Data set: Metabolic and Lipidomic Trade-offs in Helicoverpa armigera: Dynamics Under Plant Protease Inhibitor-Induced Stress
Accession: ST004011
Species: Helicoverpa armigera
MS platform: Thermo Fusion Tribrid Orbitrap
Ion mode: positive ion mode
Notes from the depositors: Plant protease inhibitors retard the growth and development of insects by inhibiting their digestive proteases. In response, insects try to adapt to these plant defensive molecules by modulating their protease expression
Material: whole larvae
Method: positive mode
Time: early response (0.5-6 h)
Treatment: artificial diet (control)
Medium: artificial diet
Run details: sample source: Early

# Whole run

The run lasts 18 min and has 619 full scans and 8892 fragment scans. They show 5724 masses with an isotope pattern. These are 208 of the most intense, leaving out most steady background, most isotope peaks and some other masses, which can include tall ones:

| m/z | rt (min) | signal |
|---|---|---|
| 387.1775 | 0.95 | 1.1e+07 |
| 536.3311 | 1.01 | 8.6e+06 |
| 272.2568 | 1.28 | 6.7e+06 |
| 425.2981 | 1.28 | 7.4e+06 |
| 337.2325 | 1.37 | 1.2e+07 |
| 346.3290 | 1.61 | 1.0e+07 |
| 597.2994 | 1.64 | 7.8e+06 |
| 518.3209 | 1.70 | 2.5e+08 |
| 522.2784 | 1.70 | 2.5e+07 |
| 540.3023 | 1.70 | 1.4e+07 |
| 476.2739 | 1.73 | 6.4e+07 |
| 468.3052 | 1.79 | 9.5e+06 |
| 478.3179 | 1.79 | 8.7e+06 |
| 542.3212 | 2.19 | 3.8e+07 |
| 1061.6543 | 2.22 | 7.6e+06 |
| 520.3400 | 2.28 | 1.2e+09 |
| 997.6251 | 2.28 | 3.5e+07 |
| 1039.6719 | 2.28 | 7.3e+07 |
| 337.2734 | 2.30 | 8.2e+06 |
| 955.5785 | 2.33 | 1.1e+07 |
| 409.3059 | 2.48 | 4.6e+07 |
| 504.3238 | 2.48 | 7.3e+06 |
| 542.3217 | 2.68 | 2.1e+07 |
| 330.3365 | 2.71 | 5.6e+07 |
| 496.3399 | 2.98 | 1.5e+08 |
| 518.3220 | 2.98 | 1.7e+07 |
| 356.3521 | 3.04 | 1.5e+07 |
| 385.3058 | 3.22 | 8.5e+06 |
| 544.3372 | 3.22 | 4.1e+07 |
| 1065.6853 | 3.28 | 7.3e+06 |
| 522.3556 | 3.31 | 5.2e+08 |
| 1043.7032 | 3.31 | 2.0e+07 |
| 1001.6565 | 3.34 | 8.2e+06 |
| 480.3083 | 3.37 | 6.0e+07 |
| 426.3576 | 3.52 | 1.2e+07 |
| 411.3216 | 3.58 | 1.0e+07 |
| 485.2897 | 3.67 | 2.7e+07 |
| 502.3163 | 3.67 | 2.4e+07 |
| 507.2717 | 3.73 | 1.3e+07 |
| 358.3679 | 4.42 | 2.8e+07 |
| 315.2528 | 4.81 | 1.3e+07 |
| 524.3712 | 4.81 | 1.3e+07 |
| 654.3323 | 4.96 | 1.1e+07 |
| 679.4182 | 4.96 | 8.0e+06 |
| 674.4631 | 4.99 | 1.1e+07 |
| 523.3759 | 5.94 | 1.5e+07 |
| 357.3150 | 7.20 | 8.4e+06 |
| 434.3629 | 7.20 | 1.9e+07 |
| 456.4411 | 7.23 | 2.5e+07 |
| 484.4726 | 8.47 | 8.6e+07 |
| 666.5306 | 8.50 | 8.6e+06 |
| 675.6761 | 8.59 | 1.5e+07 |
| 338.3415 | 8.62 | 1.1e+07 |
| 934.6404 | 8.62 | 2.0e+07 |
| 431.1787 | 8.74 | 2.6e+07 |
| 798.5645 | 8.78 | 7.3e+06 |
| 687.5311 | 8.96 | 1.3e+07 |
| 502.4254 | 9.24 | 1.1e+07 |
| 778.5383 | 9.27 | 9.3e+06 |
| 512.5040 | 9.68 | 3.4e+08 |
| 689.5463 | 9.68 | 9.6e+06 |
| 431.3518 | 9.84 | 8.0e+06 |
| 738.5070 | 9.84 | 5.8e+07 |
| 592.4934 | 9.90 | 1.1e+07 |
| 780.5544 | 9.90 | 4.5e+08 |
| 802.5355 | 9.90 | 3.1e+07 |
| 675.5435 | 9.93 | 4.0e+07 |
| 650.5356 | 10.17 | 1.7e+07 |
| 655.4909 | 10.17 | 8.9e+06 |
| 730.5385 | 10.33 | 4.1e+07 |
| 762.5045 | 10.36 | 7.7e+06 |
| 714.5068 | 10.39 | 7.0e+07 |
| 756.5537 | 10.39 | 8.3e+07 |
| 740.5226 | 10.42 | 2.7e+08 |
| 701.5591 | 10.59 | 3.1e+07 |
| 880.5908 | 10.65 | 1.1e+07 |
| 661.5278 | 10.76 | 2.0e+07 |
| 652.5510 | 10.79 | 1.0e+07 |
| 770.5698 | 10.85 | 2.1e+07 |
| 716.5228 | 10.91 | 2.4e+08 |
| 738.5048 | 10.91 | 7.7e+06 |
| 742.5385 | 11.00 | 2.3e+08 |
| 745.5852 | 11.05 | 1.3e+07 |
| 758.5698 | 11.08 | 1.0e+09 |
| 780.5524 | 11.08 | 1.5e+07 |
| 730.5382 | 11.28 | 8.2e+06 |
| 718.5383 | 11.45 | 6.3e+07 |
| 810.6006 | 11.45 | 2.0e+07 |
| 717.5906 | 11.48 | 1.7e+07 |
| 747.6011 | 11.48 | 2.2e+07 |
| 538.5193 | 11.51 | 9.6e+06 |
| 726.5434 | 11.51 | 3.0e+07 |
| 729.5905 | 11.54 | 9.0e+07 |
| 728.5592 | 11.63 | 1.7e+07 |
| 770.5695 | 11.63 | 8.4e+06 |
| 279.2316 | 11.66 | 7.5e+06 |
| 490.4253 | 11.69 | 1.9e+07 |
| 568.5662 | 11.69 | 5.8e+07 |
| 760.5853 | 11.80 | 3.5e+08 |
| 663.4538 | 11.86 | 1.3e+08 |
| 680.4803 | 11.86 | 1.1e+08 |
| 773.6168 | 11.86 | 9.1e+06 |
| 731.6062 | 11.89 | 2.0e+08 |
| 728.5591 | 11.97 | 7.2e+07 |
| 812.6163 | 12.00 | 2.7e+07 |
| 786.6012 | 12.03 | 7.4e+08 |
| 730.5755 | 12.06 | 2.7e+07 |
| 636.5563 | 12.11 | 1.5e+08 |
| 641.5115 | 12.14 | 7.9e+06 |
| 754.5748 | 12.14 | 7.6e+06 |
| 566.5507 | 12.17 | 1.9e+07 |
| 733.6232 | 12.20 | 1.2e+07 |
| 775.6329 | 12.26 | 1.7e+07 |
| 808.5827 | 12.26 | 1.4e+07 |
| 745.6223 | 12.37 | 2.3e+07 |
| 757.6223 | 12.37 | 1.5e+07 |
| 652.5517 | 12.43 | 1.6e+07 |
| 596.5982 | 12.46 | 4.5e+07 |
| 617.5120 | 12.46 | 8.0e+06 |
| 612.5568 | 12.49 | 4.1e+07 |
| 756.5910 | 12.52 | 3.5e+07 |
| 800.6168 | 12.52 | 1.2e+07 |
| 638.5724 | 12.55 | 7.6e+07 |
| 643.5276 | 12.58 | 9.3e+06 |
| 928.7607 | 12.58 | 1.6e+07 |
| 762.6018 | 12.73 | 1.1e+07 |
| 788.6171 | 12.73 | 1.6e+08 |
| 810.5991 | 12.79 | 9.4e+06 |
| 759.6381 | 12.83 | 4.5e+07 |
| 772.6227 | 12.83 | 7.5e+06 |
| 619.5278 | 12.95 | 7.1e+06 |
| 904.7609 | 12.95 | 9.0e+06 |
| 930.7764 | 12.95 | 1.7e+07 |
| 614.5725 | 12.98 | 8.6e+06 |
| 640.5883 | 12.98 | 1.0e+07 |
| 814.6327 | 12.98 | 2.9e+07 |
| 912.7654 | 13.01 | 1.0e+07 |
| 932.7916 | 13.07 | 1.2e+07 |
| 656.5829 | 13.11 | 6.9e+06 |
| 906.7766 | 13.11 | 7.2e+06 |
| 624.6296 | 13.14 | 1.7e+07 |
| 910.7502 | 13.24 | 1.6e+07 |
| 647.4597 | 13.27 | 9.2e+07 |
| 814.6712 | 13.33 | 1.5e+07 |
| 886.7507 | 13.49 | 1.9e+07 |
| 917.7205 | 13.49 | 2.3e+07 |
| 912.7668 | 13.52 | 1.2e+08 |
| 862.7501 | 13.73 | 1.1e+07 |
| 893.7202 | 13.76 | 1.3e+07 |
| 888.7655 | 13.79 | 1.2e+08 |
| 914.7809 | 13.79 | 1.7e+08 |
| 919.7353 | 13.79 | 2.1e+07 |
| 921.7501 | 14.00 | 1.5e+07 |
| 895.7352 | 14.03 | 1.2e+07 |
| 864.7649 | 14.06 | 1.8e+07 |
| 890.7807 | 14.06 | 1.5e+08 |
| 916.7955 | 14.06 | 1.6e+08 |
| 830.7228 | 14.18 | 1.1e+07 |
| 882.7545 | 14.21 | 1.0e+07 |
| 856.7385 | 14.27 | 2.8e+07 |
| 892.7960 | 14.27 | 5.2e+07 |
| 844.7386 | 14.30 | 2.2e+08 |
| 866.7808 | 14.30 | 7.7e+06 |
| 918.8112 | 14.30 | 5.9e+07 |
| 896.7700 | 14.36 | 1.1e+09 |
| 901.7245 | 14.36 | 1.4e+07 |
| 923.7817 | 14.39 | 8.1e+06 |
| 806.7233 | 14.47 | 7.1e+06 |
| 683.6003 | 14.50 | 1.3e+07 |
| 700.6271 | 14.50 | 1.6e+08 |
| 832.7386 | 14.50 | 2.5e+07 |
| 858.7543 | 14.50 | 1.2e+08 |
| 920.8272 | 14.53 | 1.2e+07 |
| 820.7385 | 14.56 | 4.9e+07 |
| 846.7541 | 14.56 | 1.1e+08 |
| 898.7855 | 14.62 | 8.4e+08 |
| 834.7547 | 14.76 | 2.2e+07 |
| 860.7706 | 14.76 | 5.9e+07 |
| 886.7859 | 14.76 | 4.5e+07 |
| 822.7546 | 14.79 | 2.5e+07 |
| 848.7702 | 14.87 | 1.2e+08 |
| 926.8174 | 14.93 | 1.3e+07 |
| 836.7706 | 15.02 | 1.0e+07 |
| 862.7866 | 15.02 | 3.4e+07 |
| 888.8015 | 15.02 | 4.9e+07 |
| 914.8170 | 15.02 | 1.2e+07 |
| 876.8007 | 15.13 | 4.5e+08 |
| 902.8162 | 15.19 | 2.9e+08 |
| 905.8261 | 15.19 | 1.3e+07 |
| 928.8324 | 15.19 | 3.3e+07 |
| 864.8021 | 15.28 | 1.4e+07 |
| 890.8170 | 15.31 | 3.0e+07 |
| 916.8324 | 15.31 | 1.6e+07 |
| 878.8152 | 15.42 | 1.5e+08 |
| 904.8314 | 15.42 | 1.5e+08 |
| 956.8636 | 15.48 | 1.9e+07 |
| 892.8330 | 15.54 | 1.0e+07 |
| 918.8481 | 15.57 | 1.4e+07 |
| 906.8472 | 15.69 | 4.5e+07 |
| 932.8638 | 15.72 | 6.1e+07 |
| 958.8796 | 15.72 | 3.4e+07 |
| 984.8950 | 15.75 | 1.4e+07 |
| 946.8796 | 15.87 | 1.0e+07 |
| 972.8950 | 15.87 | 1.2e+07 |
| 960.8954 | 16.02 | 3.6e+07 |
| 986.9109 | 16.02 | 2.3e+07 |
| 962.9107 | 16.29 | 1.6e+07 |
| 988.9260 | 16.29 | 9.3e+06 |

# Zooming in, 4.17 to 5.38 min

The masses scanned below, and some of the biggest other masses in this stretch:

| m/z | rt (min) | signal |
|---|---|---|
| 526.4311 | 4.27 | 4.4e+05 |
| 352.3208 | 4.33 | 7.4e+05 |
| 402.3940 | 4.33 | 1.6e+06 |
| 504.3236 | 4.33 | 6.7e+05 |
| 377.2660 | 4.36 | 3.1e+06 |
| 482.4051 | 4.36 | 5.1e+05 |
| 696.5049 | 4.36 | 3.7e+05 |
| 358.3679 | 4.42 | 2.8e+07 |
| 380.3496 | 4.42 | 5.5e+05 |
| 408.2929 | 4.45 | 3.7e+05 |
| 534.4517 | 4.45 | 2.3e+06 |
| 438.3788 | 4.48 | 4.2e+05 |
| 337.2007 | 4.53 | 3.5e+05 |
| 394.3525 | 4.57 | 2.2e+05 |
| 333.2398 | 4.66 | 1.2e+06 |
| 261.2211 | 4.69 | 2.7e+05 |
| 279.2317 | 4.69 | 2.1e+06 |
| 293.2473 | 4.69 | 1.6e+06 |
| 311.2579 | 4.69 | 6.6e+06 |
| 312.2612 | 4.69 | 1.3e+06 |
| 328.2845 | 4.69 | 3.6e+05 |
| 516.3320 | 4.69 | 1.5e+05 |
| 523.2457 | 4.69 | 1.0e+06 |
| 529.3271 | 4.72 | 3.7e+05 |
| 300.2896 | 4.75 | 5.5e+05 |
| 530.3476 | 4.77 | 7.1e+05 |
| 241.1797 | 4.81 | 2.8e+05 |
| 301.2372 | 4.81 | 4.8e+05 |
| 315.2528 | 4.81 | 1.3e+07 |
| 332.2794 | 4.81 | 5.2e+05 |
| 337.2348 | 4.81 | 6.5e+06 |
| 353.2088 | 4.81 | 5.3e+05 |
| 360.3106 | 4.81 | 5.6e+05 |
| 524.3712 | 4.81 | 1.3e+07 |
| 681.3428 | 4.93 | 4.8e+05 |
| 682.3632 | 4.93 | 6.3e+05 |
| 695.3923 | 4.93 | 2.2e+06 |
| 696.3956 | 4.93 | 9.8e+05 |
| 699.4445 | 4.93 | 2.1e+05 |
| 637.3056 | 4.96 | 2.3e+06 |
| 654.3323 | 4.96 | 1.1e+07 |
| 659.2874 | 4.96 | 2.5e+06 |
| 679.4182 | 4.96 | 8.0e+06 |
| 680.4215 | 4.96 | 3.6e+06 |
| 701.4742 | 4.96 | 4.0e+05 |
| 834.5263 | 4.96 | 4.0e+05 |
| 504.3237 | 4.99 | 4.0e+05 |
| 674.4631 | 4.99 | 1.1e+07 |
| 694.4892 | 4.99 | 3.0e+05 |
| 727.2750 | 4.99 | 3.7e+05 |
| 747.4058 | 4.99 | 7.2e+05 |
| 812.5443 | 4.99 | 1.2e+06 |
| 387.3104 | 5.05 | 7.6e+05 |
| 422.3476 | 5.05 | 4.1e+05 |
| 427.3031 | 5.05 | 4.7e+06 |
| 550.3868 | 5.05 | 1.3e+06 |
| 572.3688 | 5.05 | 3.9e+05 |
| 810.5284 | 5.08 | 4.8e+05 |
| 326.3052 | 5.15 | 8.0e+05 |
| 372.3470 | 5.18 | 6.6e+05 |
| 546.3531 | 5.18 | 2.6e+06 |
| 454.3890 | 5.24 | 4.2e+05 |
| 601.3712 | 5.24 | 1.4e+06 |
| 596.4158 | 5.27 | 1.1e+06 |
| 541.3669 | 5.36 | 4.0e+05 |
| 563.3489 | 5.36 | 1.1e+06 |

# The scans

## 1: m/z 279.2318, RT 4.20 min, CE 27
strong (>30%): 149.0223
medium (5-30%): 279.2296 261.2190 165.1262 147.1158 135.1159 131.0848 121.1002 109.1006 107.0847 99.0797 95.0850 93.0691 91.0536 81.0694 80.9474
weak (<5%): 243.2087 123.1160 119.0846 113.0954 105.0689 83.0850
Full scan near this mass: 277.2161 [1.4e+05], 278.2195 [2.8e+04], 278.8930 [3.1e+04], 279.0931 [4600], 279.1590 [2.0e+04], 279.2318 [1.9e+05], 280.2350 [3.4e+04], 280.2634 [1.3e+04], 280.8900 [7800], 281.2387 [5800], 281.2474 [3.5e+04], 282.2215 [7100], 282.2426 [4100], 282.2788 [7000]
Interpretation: The ion is C18H31O2+. Much of the strong signal is not assigned to this ion.

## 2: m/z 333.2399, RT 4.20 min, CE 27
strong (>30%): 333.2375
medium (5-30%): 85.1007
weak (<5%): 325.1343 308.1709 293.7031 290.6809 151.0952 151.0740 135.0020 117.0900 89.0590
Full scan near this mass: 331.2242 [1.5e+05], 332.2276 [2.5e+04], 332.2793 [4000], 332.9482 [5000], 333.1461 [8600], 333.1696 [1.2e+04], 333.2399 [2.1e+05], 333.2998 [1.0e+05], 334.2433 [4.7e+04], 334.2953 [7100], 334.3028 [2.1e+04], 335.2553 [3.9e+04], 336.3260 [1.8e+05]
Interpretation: C19H34NaO3+; most likely C19H34O3 as [M+Na]+. No structure assigned. Another ion of the same compound would help confirm this. Confidence 0.73.
Peak formulas, by exact mass: 333.2375: precursor | 151.0740: C9H11O2+ | 117.0900: C6H13O2+ | 85.1007: C6H13+

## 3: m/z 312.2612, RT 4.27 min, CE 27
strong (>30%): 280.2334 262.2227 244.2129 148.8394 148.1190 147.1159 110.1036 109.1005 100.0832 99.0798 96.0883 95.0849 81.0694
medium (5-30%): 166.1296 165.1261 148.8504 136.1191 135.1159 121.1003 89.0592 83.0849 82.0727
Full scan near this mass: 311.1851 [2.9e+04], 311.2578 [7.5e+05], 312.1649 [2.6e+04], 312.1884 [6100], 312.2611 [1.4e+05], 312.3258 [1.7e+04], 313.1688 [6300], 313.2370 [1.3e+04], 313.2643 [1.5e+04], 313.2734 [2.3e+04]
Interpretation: The ion is C19H35O3+. The selected precursor is its M+1 isotope peak.

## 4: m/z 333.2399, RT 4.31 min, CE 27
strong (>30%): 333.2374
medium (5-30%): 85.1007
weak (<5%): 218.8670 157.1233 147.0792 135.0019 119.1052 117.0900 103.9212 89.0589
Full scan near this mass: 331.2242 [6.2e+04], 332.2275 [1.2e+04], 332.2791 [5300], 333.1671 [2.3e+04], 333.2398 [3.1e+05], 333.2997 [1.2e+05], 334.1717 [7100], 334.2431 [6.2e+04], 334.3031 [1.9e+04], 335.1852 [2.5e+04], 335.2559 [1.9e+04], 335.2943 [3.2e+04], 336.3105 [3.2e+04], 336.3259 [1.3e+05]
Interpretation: The ion is C19H34NaO3+. Another ion of the same compound would help confirm this. Confidence 0.97.
Peak formulas, by exact mass: 333.2374: precursor | 147.0792: C10H11O+ | 119.1052: C6H15O2+ | 117.0900: C6H13O2+ | 85.1007: C6H13+

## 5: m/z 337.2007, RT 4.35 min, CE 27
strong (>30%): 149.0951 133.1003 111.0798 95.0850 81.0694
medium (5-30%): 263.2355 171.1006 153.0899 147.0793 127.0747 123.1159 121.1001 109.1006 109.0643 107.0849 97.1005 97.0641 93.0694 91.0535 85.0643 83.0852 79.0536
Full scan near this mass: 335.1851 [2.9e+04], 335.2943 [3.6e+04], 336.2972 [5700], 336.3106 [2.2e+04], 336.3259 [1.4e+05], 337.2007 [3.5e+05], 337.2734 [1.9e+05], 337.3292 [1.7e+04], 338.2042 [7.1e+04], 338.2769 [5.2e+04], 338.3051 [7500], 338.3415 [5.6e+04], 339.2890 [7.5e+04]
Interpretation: Ion formula probably C19H29O5+. Possibly formed in the source. Confidence 0.89.
Peak formulas, by exact mass: 171.1006: C9H15O3+ | 153.0899: C9H13O2+ | 149.0951: C10H13O+ | 147.0793: C10H11O+ | 133.1003: C10H13+ | 127.0747: C7H11O2+ | 123.1159: C9H15+ | 121.1001: C9H13+ | 111.0798: C7H11O+ | 109.1006: C8H13+ | 109.0643: C7H9O+ | 107.0849: C8H11+ | 97.1005: C7H13+ | 97.0641: C6H9O+ | 95.0850: C7H11+ | 93.0694: C7H9+ | 91.0535: C7H7+ | 85.0643: C5H9O+ | 83.0852: C6H11+ | 81.0694: C6H9+ | 79.0536: C6H7+

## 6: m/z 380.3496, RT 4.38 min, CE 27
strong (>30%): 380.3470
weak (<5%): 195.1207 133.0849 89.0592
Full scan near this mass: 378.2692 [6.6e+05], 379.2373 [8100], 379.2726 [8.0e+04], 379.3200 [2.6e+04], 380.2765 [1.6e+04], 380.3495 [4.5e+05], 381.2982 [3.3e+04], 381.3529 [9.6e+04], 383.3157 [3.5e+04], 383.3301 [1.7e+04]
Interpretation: The ion is C22H47NNaO2+. Another ion of the same compound would help confirm this. Confidence 0.98.

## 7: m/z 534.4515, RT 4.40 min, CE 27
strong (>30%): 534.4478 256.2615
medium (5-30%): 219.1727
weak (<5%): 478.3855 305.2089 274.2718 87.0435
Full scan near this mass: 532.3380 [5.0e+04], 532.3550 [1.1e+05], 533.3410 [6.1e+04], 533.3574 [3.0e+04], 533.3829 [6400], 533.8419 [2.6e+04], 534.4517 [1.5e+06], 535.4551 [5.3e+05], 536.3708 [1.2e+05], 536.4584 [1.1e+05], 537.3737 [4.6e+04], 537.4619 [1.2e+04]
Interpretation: Ion formula probably C33H60NO4+. Confidence 0.52.
Peak formulas, by exact mass: 534.4478: precursor | 305.2089: C19H29O3+ | 256.2615: C16H34NO+ | 219.1727: C15H23O+

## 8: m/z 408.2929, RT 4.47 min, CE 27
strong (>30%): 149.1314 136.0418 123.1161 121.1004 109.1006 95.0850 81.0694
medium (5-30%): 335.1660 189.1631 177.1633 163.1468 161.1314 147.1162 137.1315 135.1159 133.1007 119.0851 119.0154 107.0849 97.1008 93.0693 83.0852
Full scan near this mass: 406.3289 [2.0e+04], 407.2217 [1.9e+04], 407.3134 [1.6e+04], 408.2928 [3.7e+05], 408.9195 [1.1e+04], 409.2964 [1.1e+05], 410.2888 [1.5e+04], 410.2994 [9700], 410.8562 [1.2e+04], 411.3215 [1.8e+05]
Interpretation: C24H42NO2S+; most likely C24H41NO2S as [M+H]+. No structure assigned. Confidence 0.96. Likely class: Prenol lipids.
Peak formulas, by exact mass: 189.1631: C14H21+ | 177.1633: C13H21+ | 163.1468: C12H19+ | 161.1314: C12H17+ | 149.1314: C11H17+ | 147.1162: C11H15+ | 137.1315: C10H17+ | 136.0418: C4H10NO2S+ | 135.1159: C10H15+ | 133.1007: C10H13+ | 123.1161: C9H15+ | 121.1004: C9H13+ | 119.0851: C9H11+ | 119.0154: C4H7O2S+ | 109.1006: C8H13+ | 107.0849: C8H11+ | 97.1008: C7H13+ | 95.0850: C7H11+ | 93.0693: C7H9+ | 83.0852: C6H11+ | 81.0694: C6H9+
Ranked candidates for C24H41NO2S [M+H]+: COC(=O)C(N)CSCC=C(C)CCC=C(C)CCC=C(C)CCC=C(C)C (37%) | COC(=O)C(CS)NCC=C(C)CCC=C(C)CCC=C(C)CCC=C(C)C (4%) | COC(=O)C(N)CSC(C=C(C)CCC=C(C)C)CC=C(C)CCC=C(C)C (3%) | something else (56%)

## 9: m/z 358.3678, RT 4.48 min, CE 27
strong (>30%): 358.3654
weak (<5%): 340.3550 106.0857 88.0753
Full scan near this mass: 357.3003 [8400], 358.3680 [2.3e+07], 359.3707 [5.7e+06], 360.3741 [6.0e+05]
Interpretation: The ion is C22H48NO2+. Confidence 1.00.
Peak formulas, by exact mass: 358.3654: precursor | 340.3550: C22H46NO+ (H2O lost)

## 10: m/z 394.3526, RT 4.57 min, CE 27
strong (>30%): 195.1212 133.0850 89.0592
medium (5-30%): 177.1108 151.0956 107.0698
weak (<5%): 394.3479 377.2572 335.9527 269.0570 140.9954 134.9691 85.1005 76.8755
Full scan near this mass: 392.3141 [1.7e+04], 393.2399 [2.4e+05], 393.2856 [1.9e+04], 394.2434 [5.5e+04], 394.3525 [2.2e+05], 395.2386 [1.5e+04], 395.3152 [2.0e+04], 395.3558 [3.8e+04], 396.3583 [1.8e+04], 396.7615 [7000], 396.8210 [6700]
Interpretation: C21H48NO5+; most likely C21H44O5 as [M+NH4]+. No structure assigned. Confidence 0.98.
Peak formulas, by exact mass: 394.3479: precursor | 195.1212: C8H19O5+ | 151.0956: C6H15O4+ | 107.0698: C4H11O3+
Ranked candidates for C21H44O5 [M+NH4]+: 2-[2-[2-(2-tridecoxyethoxy)ethoxy]ethoxy]ethanol, CCCCCCCCCCCCCOCCOCCOCCOCCO (13%) | 2-[2-[2-(2-tridecan-7-yloxyethoxy)ethoxy]ethoxy]ethanol, CCCCCCC(CCCCCC)OCCOCCOCCOCCO (6%) | CCCCCCCCCCCC(C)OCCOCCOCCOCCO (in silico) (4%) | something else (77%)

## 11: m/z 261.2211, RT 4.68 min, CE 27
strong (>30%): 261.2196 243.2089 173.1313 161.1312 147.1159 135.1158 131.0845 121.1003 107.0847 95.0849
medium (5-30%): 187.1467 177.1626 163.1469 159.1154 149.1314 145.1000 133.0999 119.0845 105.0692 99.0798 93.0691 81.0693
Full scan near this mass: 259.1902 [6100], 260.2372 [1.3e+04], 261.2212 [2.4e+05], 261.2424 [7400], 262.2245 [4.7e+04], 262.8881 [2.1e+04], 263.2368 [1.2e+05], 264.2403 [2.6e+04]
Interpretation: The ion is C18H29O+. Confidence 1.00.
Peak formulas, by exact mass: 261.2196: precursor | 243.2089: C18H27+ (H2O lost) | 187.1467: C14H19+ (C4H10O lost) | 177.1626: C13H21+ (C5H8O lost) | 173.1313: C13H17+ (C5H12O lost) | 163.1469: C12H19+ (C6H10O lost) | 161.1312: C12H17+ | 159.1154: C12H15+ | 149.1314: C11H17+ | 147.1159: C11H15+ | 145.1000: C11H13+ | 135.1158: C10H15+ | 133.0999: C10H13+ | 131.0845: C10H11+ | 121.1003: C9H13+ | 119.0845: C9H11+ | 107.0847: C8H11+ | 105.0692: C8H9+ | 99.0798: C6H11O+ | 95.0849: C7H11+ | 93.0691: C7H9+ | 81.0693: C6H9+

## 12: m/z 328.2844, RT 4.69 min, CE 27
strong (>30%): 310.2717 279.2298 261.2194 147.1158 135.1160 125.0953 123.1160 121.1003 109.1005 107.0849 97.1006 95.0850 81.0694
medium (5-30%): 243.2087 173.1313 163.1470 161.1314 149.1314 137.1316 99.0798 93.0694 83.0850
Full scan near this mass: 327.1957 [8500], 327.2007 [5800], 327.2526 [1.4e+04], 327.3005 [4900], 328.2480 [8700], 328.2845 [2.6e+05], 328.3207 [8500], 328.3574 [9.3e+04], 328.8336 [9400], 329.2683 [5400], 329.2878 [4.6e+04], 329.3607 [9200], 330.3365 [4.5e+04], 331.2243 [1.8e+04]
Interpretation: This mass peaks at the same time as that of scan 2, and together they fit one molecule, C19H34O3, as [M+Na]+ there and [M+NH4]+ here. That would make the ion C19H38NO3+.
Peak formulas, by exact mass: 310.2717: C19H36NO2+ (H2O lost) | 279.2298: C18H31O2+ | 261.2194: C18H29O+ | 243.2087: C18H27+ | 173.1313: C13H17+ | 163.1470: C12H19+ | 161.1314: C12H17+ | 149.1314: C11H17+ | 147.1158: C11H15+ | 137.1316: C10H17+ | 135.1160: C10H15+ | 125.0953: C8H13O+ | 123.1160: C9H15+ | 121.1003: C9H13+ | 109.1005: C8H13+ | 107.0849: C8H11+ | 99.0798: C6H11O+ | 97.1006: C7H13+ | 95.0850: C7H11+ | 93.0694: C7H9+ | 83.0850: C6H11+ | 81.0694: C6H9+

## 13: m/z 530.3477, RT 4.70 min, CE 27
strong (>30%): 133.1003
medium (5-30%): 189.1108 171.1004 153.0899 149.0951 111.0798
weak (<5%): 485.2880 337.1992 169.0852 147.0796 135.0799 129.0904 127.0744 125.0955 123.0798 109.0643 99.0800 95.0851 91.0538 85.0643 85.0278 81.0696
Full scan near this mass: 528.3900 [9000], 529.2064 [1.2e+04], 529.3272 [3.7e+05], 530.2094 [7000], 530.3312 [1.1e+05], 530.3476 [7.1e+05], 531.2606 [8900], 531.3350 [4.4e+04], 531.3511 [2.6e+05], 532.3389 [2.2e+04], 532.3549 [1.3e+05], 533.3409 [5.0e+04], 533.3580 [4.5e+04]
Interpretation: The ion is C31H48NO6+. Confidence 0.97.
Peak formulas, by exact mass: 189.1108: C9H17O4+ | 171.1004: C9H15O3+ | 153.0899: C9H13O2+ | 149.0951: C10H13O+ | 133.1003: C10H13+ | 111.0798: C7H11O+

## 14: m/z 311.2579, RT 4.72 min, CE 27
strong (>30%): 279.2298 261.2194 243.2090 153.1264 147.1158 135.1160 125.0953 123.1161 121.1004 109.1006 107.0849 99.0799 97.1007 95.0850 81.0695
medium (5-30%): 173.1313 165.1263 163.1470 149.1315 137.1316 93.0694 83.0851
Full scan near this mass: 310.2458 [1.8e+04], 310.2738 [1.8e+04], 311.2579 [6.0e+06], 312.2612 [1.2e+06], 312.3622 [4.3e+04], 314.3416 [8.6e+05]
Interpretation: This mass peaks at the same time as that of scan 2, and together they fit one molecule, C19H34O3, as [M+Na]+ there and [M+H]+ here. That would make the ion C19H35O3+.
Peak formulas, by exact mass: 279.2298: C18H31O2+ (CH4O lost) | 261.2194: C18H29O+ | 243.2090: C18H27+ | 165.1263: C11H17O+ | 163.1470: C12H19+ | 153.1264: C10H17O+ | 149.1315: C11H17+ | 147.1158: C11H15+ | 137.1316: C10H17+ | 135.1160: C10H15+ | 125.0953: C8H13O+ | 123.1161: C9H15+ | 121.1004: C9H13+ | 109.1006: C8H13+ | 107.0849: C8H11+ | 99.0799: C6H11O+ | 97.1007: C7H13+ | 95.0850: C7H11+ | 93.0694: C7H9+ | 83.0851: C6H11+ | 81.0695: C6H9+

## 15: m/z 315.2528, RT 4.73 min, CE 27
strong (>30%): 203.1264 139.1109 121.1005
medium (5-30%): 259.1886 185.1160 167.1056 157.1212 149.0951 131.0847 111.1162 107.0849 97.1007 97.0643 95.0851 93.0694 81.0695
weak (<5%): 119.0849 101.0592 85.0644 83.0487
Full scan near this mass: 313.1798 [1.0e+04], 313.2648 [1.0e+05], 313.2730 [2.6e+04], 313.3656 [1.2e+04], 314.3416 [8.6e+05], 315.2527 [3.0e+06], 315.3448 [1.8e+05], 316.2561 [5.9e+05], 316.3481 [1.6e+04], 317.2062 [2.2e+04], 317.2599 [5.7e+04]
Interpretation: Dibutyl sebacate, C18H34O4, [M+H]+, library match (level 2). SMILES C(CCCCCC(=O)OCCCC)CCC(=O)OCCCC.
Peak formulas, by exact mass: 259.1886: C14H27O4+ (C4H8 lost) | 203.1264: C10H19O4+ | 185.1160: C10H17O3+ | 167.1056: C10H15O2+ | 157.1212: C9H17O2+ | 149.0951: C10H13O+ | 139.1109: C9H15O+ | 131.0847: C10H11+ | 121.1005: C9H13+ | 119.0849: C9H11+ | 111.1162: C8H15+ | 107.0849: C8H11+ | 101.0592: C5H9O2+ | 97.1007: C7H13+ | 97.0643: C6H9O+ | 95.0851: C7H11+ | 93.0694: C7H9+ | 85.0644: C5H9O+ | 83.0487: C5H7O+ | 81.0695: C6H9+

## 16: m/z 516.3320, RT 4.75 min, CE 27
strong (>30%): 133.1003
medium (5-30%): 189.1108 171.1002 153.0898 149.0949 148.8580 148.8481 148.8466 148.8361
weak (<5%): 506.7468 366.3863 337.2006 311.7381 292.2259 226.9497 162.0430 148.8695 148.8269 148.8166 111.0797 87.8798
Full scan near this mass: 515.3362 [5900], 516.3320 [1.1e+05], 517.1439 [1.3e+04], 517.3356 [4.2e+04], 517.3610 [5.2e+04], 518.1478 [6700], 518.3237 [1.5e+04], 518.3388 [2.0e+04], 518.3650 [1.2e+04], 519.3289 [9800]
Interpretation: Tentative formulas, best first: C30H46NO6+ 0.75. If C30H46NO6+: fragments: 189.1108 C9H17O4+, 171.1002 C9H15O3+, 153.0898 C9H13O2+, 149.0949 C10H13O+, 133.1003 C10H13+.

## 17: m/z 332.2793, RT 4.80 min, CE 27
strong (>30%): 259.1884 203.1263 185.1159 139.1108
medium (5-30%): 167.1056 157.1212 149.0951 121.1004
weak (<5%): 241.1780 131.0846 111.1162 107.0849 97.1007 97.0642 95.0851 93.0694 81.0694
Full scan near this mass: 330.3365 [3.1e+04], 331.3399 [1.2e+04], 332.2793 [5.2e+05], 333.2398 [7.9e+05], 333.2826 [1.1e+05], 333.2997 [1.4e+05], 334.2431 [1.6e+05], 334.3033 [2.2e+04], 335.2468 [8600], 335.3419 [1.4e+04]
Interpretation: Comes out with scan 15, and together they fit one molecule, C18H34O4, as [M+H]+ there and [M+NH4]+ here. That would make the ion C18H38NO4+.
Peak formulas, by exact mass: 259.1884: C14H27O4+ (C4H11N lost) | 203.1263: C10H19O4+ | 167.1056: C10H15O2+ | 157.1212: C9H17O2+ | 149.0951: C10H13O+ | 139.1108: C9H15O+ | 121.1004: C9H13+

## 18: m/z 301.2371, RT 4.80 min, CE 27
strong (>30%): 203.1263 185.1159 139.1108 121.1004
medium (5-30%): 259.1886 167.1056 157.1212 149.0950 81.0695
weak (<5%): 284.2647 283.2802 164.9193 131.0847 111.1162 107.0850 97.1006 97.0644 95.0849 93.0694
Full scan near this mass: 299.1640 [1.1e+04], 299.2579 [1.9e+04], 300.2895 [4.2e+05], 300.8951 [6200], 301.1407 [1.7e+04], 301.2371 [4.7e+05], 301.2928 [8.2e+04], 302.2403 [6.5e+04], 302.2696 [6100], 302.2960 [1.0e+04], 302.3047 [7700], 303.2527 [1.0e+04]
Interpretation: C17H33O4+; most likely C17H32O4 as [M+H]+. No structure assigned. Confidence 0.82. Likely class: Fatty Acyls.
Peak formulas, by exact mass: 259.1886: C14H27O4+ (C3H6 lost) | 203.1263: C10H19O4+ (C7H14 lost) | 185.1159: C10H17O3+ | 157.1212: C9H17O2+ | 149.0950: C10H13O+ | 139.1108: C9H15O+ | 131.0847: C10H11+ | 121.1004: C9H13+ | 111.1162: C8H15+ | 107.0850: C8H11+ | 97.1006: C7H13+ | 93.0694: C7H9+ | 81.0695: C6H9+
Ranked candidates for C17H32O4 [M+H]+: 10-O-butyl 1-O-propyl decanedioate, CCCCOC(=O)CCCCCCCCC(=O)OCCC (23%) | 10-O-(2-methylpropyl) 1-O-propyl decanedioate, CCCOC(=O)CCCCCCCCC(=O)OCC(C)C (3%) | something else (74%)

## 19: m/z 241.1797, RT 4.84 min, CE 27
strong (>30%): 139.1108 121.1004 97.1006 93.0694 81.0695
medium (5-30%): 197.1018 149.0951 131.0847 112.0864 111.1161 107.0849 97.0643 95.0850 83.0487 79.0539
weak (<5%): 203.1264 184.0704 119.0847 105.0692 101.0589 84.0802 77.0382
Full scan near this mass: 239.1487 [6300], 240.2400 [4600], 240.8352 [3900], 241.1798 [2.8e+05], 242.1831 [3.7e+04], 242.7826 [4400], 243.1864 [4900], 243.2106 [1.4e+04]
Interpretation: The ion is C14H25O3+. Confidence 0.93.
Peak formulas, by exact mass: 139.1108: C9H15O+ | 131.0847: C10H11+ | 121.1004: C9H13+ | 111.1161: C8H15+ | 107.0849: C8H11+ | 97.1006: C7H13+ | 97.0643: C6H9O+ | 95.0850: C7H11+ | 93.0694: C7H9+ | 83.0487: C5H7O+ | 81.0695: C6H9+ | 79.0539: C6H7+

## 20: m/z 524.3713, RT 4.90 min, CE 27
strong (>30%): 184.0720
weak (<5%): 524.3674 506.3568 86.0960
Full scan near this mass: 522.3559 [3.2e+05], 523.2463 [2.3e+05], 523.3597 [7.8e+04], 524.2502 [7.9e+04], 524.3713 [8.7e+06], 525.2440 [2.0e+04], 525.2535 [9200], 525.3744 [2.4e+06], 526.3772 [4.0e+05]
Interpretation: The ion is C26H55NO7P+. Confidence 1.00.
Peak formulas, by exact mass: 524.3674: precursor | 184.0720: C5H15NO4P+

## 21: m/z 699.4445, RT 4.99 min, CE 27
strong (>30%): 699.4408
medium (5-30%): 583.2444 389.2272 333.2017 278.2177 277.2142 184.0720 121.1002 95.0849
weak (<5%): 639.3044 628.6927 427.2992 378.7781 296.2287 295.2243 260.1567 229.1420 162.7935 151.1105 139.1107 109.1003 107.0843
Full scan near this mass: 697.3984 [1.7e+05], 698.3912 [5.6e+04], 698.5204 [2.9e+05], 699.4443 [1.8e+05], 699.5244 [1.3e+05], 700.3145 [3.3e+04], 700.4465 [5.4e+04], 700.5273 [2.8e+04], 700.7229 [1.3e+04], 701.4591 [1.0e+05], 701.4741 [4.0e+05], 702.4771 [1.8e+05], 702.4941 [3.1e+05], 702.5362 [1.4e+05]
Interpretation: Fragments with one fitting formula: 151.1105 C10H15O+, 139.1107 C9H15O+, 121.1002 C9H13+, 109.1003 C8H13+, 107.0843 C8H11+, 95.0849 C7H11+.

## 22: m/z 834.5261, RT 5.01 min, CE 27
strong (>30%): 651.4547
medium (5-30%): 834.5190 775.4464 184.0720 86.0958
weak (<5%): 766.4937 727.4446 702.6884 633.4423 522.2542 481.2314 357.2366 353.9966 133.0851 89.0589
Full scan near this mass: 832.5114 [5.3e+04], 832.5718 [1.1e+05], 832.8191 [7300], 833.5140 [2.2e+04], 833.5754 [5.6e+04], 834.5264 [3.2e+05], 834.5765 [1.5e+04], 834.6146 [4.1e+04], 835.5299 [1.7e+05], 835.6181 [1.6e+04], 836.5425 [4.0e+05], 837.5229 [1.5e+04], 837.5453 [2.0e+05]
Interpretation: The ion is C44H78NNaO10P+. Another ion of the same compound would help confirm this. Confidence 0.92.
Peak formulas, by exact mass: 834.5190: precursor | 775.4464: C41H69NaO10P+ (C3H9N lost) | 86.0958: C5H12N+

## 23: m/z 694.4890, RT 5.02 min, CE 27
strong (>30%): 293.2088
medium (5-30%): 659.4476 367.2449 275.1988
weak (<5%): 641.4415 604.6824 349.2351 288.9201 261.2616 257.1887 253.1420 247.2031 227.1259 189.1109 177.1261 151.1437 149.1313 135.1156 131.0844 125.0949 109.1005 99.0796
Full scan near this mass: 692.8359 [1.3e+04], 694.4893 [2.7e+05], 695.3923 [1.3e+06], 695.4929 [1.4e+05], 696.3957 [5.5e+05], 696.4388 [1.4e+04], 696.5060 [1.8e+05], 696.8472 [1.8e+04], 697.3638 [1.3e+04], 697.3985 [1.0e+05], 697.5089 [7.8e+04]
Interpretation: C39H68NO9+; most likely C39H64O9 as [M+NH4]+. No structure assigned. Confidence 0.83.
Peak formulas, by exact mass: 659.4476: C39H63O8+ (H2O + NH3 lost) | 367.2449: C21H35O5+ | 293.2088: C18H29O3+ | 275.1988: C18H27O2+

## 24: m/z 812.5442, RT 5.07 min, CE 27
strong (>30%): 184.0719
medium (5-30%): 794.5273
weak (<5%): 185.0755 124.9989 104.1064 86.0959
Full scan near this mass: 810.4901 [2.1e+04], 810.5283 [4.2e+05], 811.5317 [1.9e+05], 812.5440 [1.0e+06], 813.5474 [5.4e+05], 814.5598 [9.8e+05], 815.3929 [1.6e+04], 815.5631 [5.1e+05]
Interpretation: The ion is C44H79NO10P+. Confidence 0.97. Likely class: Glycerophospholipids.
Peak formulas, by exact mass: 794.5273: C44H77NO9P+ (H2O lost) | 184.0719: C5H15NO4P+

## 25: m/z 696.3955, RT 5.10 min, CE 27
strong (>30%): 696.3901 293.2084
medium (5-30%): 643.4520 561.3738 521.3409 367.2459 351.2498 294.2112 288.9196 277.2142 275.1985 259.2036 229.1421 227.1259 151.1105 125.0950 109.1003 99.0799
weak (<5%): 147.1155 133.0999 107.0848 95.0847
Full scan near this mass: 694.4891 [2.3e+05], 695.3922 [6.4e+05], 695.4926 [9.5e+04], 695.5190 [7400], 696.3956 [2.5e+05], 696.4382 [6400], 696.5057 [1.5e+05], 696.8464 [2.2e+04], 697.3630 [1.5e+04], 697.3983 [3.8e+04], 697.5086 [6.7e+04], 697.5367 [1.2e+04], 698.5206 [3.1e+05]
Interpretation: Fragments with one fitting formula: 151.1105 C10H15O+, 147.1155 C11H15+, 133.0999 C10H13+, 125.0950 C8H13O+, 109.1003 C8H13+, 107.0848 C8H11+, 99.0799 C6H11O+, 95.0847 C7H11+.

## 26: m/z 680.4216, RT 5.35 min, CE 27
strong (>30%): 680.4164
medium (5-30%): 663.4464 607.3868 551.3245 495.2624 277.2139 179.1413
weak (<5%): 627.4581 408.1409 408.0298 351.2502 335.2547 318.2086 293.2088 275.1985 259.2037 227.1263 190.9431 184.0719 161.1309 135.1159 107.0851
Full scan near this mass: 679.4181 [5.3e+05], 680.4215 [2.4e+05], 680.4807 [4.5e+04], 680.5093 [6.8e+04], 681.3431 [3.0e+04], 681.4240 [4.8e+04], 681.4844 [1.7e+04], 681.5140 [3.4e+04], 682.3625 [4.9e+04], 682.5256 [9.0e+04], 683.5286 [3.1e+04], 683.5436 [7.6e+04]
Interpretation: Fragments with one fitting formula: 135.1159 C10H15+, 107.0851 C8H11+.

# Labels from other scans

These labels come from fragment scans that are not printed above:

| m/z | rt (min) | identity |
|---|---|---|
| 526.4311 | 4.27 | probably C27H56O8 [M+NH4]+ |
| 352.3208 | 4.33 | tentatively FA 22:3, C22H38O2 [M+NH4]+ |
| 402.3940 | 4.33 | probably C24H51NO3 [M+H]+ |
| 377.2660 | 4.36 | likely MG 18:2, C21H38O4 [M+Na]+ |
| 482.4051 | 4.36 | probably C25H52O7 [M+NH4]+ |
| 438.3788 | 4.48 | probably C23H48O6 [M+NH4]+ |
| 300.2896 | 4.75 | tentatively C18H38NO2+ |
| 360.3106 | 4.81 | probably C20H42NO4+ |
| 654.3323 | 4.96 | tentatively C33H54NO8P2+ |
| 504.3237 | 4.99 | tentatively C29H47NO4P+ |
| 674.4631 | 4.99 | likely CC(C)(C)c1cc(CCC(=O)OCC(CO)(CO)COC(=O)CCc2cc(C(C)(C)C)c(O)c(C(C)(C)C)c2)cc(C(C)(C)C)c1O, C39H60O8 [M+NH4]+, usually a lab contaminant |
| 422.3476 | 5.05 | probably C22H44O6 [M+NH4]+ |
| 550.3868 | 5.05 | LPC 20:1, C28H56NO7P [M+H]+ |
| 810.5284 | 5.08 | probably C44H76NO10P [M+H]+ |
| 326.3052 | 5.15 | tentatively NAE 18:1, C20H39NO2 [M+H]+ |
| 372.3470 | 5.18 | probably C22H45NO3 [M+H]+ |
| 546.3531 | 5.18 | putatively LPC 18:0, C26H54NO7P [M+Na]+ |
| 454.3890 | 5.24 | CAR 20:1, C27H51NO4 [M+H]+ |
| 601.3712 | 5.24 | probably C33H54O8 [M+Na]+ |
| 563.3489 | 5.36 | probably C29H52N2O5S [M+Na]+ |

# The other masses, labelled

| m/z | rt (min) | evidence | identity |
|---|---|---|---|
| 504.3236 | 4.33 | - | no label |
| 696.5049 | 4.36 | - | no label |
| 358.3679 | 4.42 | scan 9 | C22H48NO2+ |
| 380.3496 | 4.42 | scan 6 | probably C22H47NNaO2+ |
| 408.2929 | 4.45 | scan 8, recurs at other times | probably C24H41NO2S [M+H]+ (perhaps background, or a peak's tail) |
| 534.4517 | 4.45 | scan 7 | tentatively C33H60NO4+ |
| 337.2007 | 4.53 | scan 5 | tentatively C19H29O5+ |
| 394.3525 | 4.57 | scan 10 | probably C21H44O5 [M+NH4]+ |
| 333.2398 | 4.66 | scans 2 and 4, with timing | probably [M+Na]+ of the molecule that gives 311.2579 (C19H34O3) |
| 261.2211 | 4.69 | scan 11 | C18H29O+ |
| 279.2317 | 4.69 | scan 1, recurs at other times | probably C18H31O2+ (the spectrum may be mixed) (perhaps background, or a peak's tail) |
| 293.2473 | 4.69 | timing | probably [M+H-H2O]+ of the molecule that gives 311.2579 (C19H34O3) |
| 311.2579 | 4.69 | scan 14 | probably C19H34O3 [M+H]+ |
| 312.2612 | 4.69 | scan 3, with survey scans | probably an isotope peak of 311.2579 |
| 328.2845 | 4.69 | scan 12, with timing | probably [M+NH4]+ of the molecule that gives 311.2579 (C19H34O3) |
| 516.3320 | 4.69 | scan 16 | no label |
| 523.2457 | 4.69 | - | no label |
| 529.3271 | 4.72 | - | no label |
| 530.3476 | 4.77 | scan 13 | C31H48NO6+ |
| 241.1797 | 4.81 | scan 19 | C14H25O3+ |
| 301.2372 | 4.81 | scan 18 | probably C17H32O4 [M+H]+ |
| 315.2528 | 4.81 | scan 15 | putatively Dibutyl sebacate, C18H34O4 [M+H]+, usually a lab contaminant |
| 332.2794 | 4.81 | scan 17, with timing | probably [M+NH4]+ of the molecule that gives 315.2528 (putatively Dibutyl sebacate), usually a lab contaminant |
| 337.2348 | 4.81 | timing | probably [M+Na]+ of the molecule that gives 315.2528 (putatively Dibutyl sebacate), usually a lab contaminant |
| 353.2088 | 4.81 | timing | probably [M+K]+ of the molecule that gives 315.2528 (putatively Dibutyl sebacate), usually a lab contaminant |
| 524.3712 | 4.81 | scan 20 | C26H55NO7P+ |
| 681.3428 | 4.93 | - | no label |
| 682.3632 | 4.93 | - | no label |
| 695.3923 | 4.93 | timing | probably [M+K]+ of the molecule that gives 674.4631 (C39H60O8), usually a lab contaminant |
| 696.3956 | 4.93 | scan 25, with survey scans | probably an isotope peak of 695.3923 |
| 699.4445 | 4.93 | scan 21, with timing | probably [M+Na]+ of the molecule that gives 694.4892 (C39H64O9) |
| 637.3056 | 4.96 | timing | probably [M+H]+ of the molecule that gives 654.3323 (tentatively C33H50O8P2) |
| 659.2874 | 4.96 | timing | probably [M+Na]+ of the molecule that gives 654.3323 (tentatively C33H50O8P2) |
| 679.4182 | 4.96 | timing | probably [M+Na]+ of the molecule that gives 674.4631 (C39H60O8), usually a lab contaminant |
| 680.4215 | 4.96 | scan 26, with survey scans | probably an isotope peak of 679.4182 |
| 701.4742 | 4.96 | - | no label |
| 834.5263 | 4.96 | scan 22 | probably C44H78NNaO10P+ |
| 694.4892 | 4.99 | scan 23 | probably C39H64O9 [M+NH4]+ |
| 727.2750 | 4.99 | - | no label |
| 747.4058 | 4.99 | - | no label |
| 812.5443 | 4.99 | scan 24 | C44H79NO10P+ |
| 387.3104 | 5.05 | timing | probably [M+H-H2O]+ of the molecule that gives 422.3476 (C22H44O6) |
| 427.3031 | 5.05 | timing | probably [M+Na]+ of the molecule that gives 422.3476 (C22H44O6) |
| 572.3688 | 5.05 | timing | probably [M+Na]+ of the molecule that gives 550.3868 (LPC 20:1) |
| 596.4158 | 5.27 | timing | probably [M+NH4]+ of the molecule that gives 601.3712 (C33H54O8) |
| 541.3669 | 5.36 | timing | probably [M+H]+ of the molecule that gives 563.3489 (C29H52N2O5S) |

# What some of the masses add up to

- At 4.69 min, 4 masses probably come from one molecule, C19H34O3: 311.2579 [M+H]+, 333.2398 [M+Na]+, 328.2845 [M+NH4]+ and 293.2473 [M+H-H2O]+.
- At 4.81 min, 4 masses probably come from one molecule, putatively Dibutyl sebacate (C18H34O4), usually a lab contaminant: 315.2528 [M+H]+, 337.2348 [M+Na]+, 332.2794 [M+NH4]+ and 353.2088 [M+K]+.
- At 4.96 min, 3 masses probably come from one molecule, C33H50O8P2: 654.3323 [M+NH4]+, 637.3056 [M+H]+ and 659.2874 [M+Na]+.
- At 4.99 min, 3 masses probably come from one molecule, likely CC(C)(C)c1cc(CCC(=O)OCC(CO)(CO)COC(=O)CCc2cc(C(C)(C)C)c(O)c(C(C)(C)C)c2)cc(C(C)(C)C)c1O (C39H60O8), usually a lab contaminant: 674.4631 [M+NH4]+, 679.4182 [M+Na]+ and 695.3923 [M+K]+.
- At 4.99 min, 2 masses probably come from one molecule, C39H64O9: 694.4892 [M+NH4]+ and 699.4445 [M+Na]+.
- At 5.05 min, 2 masses probably come from one molecule, LPC 20:1 (C28H56NO7P): 550.3868 [M+H]+ and 572.3688 [M+Na]+.
- At 5.05 min, 3 masses probably come from one molecule, C22H44O6: 422.3476 [M+NH4]+, 427.3031 [M+Na]+ and 387.3104 [M+H-H2O]+.
- At 5.24 min, 2 masses probably come from one molecule, C33H54O8: 601.3712 [M+Na]+ and 596.4158 [M+NH4]+.
- At 5.36 min, 2 masses probably come from one molecule, C29H52N2O5S: 563.3489 [M+Na]+ and 541.3669 [M+H]+.